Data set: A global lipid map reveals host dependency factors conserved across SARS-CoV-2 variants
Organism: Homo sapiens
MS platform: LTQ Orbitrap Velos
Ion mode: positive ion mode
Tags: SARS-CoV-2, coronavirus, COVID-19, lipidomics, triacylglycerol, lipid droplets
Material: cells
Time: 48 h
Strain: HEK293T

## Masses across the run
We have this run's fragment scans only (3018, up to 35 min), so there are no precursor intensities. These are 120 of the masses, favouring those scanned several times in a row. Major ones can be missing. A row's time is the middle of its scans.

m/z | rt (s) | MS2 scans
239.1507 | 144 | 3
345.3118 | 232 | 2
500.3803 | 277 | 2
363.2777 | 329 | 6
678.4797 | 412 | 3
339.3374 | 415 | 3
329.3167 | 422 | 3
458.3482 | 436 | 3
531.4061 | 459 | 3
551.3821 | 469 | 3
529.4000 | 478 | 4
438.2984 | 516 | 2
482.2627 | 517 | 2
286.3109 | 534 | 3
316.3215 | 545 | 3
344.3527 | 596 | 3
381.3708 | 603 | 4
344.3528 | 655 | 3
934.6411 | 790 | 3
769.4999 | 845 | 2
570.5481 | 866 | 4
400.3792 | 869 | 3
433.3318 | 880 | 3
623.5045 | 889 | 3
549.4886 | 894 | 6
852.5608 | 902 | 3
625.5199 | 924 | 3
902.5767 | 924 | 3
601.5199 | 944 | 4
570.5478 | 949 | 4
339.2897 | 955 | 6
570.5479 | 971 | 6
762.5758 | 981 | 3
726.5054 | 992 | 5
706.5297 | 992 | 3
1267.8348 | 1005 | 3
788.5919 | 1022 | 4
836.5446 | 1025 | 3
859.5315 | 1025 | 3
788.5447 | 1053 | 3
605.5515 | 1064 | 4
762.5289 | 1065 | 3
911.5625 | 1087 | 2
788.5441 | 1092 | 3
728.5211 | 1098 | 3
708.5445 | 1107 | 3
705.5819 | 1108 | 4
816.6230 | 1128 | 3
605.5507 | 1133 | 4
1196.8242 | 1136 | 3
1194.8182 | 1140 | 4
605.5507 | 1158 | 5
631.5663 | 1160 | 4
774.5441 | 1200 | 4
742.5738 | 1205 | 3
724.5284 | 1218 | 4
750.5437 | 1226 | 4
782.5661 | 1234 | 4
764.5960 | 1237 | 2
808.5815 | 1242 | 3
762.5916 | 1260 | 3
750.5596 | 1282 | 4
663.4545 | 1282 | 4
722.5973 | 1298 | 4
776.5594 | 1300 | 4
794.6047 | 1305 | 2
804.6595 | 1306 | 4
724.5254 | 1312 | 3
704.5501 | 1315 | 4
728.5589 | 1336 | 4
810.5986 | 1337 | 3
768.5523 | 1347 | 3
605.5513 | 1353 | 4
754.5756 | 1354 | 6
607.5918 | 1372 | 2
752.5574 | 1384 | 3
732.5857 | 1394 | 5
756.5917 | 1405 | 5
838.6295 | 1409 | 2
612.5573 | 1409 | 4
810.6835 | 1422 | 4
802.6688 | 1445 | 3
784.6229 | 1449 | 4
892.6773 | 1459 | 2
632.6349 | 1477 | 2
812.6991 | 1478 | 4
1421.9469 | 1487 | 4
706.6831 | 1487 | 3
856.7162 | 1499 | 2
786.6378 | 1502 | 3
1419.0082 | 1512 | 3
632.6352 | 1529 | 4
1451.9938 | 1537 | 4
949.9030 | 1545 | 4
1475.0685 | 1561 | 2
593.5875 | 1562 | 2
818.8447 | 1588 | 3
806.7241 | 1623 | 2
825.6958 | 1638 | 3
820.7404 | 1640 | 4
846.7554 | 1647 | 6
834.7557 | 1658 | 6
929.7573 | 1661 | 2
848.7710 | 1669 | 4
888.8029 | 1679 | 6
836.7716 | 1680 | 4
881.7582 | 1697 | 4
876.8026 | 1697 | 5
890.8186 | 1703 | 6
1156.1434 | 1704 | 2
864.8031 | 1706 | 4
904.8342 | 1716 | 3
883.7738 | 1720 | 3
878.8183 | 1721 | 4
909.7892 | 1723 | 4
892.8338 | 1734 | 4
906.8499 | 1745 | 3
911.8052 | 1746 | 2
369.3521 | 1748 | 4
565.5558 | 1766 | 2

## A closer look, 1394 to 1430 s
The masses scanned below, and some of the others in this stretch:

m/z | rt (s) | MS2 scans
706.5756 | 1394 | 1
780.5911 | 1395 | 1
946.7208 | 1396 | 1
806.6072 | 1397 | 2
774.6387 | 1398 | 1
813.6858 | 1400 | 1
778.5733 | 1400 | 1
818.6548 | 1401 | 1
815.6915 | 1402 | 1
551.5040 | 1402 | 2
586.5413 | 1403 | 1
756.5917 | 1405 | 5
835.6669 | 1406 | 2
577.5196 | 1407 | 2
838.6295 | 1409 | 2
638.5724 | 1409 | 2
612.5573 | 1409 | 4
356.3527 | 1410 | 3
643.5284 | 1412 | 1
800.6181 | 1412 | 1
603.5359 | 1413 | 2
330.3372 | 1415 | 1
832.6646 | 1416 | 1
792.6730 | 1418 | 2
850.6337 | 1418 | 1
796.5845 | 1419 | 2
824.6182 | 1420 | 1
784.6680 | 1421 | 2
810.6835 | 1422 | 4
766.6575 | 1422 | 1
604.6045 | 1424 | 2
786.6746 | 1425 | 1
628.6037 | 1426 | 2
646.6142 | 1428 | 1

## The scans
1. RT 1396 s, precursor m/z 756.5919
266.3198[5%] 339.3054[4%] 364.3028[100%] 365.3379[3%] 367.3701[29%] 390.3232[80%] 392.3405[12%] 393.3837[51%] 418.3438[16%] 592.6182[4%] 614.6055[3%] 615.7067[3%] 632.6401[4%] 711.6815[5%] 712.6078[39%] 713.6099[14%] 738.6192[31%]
Best ion formula, uncertain: C43H83NO7P+. A better scan would help confirm this.

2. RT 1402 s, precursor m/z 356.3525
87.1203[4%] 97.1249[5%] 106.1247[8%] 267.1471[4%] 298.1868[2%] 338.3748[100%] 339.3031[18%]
The ion is C22H46NO2+. Much of the strong signal is not assigned to this ion.

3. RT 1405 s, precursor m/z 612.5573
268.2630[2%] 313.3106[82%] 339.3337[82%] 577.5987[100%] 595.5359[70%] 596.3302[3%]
The ion is C37H74NO5+. A better scan would help confirm this.

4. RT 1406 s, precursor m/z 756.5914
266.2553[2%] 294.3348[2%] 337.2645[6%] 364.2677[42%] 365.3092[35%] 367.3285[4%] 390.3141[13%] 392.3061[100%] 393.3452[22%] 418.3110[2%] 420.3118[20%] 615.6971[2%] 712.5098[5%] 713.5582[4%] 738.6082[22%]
Best ion formula, uncertain: C43H83NO7P+. (p = 0.84).
Peak formulas, by exact mass:
- 365.3092 = C26H39N+•
- 390.3141 = C21H45NO3P+
- 420.3118 = C25H42NO4+

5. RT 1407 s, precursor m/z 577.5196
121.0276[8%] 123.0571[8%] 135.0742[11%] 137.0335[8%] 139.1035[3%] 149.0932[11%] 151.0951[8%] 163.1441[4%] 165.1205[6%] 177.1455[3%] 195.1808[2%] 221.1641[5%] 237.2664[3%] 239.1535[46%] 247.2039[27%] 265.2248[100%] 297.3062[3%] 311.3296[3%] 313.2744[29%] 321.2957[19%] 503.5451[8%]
The ion is C37H69O4+. A better scan would help confirm this. Much of the strong signal is not assigned to this ion.

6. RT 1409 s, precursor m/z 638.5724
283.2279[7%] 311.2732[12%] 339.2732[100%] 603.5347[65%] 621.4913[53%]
Best ion formula, uncertain: C39H76NO5+. Much of the strong signal is not assigned to this ion.

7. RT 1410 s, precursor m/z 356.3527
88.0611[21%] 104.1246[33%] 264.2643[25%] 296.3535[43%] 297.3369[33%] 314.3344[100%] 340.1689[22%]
The ion is C22H46NO2+. Much of the strong signal is not assigned to this ion.

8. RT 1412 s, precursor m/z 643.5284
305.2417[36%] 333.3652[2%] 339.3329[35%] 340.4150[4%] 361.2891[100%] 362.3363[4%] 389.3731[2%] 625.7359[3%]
Best ion formula, uncertain: C39H72NaO5+. A better scan would help confirm this.

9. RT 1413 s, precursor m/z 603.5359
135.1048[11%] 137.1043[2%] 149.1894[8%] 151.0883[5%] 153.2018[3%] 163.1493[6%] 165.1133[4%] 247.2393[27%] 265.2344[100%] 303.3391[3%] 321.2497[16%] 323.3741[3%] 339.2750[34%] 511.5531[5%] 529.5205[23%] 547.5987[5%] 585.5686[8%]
Best ion formula, uncertain: C39H71O4+. A better scan would help confirm this. Much of the strong signal is not assigned to this ion.

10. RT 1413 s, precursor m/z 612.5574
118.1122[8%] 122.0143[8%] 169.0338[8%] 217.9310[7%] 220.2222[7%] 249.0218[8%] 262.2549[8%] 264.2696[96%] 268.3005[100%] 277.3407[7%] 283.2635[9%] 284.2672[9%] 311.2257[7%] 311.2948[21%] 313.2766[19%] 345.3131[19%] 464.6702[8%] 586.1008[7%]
Best ion formula, uncertain: C37H74NO5+. (p = 0.81).
Peak formulas, by exact mass:
- 264.2696 = C18H34N+
- 268.3005 = C18H38N+
- 283.2635 = C18H35O2+
- 311.2948 = C20H39O2+
- 313.2766 = C22H35N+•

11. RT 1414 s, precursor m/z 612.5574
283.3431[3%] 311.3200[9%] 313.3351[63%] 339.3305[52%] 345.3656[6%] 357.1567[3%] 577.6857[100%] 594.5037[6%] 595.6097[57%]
Best ion formula, uncertain: C37H74NO5+. Much of the strong signal is not assigned to this ion.

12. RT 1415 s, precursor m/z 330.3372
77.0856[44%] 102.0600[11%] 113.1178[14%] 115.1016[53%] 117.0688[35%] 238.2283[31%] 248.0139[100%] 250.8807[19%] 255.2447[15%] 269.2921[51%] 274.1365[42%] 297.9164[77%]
Best ion formula, uncertain: C20H44NO2+. Much of the strong signal is not assigned to this ion.

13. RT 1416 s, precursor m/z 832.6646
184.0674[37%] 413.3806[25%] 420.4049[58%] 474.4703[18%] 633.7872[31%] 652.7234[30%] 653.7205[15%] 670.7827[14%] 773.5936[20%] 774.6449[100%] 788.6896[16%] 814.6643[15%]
Best ion formula, uncertain: C48H91NNaO8+. This ion alone may not settle the call.

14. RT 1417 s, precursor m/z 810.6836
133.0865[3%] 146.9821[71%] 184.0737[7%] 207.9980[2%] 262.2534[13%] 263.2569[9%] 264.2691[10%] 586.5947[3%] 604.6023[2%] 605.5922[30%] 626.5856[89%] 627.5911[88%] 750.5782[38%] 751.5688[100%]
Best ion formula, uncertain: C48H92NO8+.

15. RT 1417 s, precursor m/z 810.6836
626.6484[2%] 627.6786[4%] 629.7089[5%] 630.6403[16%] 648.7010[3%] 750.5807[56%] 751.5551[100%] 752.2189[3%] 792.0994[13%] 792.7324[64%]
Best ion formula, uncertain: C48H92NO8+. A better scan would help confirm this. Much of the strong signal is not assigned to this ion.

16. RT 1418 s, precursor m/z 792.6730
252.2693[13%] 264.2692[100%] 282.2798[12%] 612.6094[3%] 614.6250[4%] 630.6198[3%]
Probably HexCer 42:2;O2, C48H91NO8, as [M+H-H2O]+. (p = 0.82).
Peak formulas, by exact mass:
- 252.2693 = C17H34N+
- 264.2692 = C18H34N+
- 282.2798 = C18H36NO+
- 614.6250 = C42H80NO+ loss of C6H10O6

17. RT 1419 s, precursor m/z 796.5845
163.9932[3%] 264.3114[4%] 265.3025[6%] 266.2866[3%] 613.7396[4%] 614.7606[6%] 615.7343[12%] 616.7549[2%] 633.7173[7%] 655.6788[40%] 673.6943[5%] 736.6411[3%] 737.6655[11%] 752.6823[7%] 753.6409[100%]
Best ion formula, uncertain: C43H84NNaO8P+. A better scan would help confirm this. Much of the strong signal is not assigned to this ion.

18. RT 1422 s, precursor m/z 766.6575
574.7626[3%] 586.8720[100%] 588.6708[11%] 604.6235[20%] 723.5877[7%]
The ion is C46H88NO7+. A better scan would help confirm this. Much of the strong signal is not assigned to this ion.

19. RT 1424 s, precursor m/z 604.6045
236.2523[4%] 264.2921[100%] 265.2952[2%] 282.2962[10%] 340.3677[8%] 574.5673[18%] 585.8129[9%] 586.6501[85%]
Best ion formula, uncertain: C40H78NO2+. A better scan would help confirm this. Much of the strong signal is not assigned to this ion.

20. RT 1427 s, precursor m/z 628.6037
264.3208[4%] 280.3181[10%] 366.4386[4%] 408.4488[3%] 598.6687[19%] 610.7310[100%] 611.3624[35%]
The ion is C42H78NO2+. A better scan would help confirm this. Much of the strong signal is not assigned to this ion.

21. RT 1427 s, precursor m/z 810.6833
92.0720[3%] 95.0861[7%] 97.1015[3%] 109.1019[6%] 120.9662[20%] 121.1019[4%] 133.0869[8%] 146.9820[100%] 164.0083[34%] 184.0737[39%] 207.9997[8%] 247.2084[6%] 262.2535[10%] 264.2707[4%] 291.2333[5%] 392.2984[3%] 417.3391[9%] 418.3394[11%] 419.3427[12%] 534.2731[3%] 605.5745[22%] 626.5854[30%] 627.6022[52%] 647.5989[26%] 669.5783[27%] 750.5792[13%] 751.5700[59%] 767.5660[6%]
By mass alone: 109.1019 C8H13+, 95.0861 C7H11+.

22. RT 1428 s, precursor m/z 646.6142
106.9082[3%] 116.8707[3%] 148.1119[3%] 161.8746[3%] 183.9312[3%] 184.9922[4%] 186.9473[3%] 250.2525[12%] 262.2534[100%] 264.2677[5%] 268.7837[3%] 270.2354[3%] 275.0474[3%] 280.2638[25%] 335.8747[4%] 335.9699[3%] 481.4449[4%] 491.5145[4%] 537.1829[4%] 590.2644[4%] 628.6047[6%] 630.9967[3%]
C42H80NO3+; most likely C42H79NO3 as [M+H]+. No structure assigned. A better scan would help confirm this. (p = 0.88).
Peak formulas, by exact mass:
- 250.2525 = C17H32N+
- 262.2534 = C18H32N+
- 280.2638 = C18H34NO+
- 628.6047 = C42H78NO2+ loss of H2O

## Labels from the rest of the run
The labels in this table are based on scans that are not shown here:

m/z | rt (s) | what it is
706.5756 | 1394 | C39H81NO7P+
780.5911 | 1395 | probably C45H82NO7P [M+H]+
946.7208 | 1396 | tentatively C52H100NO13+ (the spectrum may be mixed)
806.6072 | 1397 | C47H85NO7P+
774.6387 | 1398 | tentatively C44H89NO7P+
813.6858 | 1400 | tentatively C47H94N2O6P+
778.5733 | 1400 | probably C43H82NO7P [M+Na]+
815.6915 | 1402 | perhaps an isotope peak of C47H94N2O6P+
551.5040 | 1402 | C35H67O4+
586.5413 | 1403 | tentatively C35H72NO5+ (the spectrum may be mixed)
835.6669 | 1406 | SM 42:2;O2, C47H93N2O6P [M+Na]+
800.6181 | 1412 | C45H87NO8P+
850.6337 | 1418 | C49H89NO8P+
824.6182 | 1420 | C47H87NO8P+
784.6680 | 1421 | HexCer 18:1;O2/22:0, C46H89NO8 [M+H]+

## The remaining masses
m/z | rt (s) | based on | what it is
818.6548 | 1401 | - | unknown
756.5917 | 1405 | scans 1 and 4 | tentatively C43H83NO7P+
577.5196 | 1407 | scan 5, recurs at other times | probably C37H69O4+ (the spectrum may be mixed) (perhaps background, or a peak's tail)
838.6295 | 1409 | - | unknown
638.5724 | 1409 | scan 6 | tentatively C39H76NO5+ (the spectrum may be mixed)
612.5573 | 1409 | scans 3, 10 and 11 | probably C37H74NO5+
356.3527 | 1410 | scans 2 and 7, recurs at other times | probably C22H46NO2+ (the spectrum may be mixed) (perhaps background, or a peak's tail)
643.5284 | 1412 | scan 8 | tentatively C39H72NaO5+
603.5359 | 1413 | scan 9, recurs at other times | tentatively C39H71O4+ (the spectrum may be mixed) (perhaps background, or a peak's tail)
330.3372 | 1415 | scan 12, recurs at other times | tentatively C20H44NO2+ (the spectrum may be mixed) (perhaps background, or a peak's tail)
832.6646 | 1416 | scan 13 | tentatively C48H91NNaO8+
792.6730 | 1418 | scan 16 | likely HexCer 42:2;O2, C48H91NO8 [M+H-H2O]+
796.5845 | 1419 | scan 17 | tentatively C43H84NNaO8P+ (the spectrum may be mixed)
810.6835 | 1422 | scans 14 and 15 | tentatively C48H92NO8+
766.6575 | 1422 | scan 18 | probably C46H88NO7+ (the spectrum may be mixed)
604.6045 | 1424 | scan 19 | tentatively C40H78NO2+ (the spectrum may be mixed)
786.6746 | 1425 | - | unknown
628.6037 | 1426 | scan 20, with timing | probably [M+H-H2O]+ of the molecule that gives 646.6142 (C42H79NO3)
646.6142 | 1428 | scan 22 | probably C42H79NO3 [M+H]+

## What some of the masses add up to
- At 1428 s, 2 masses probably come from one molecule, C42H79NO3: 646.6142 [M+H]+ and 628.6037 [M+H-H2O]+.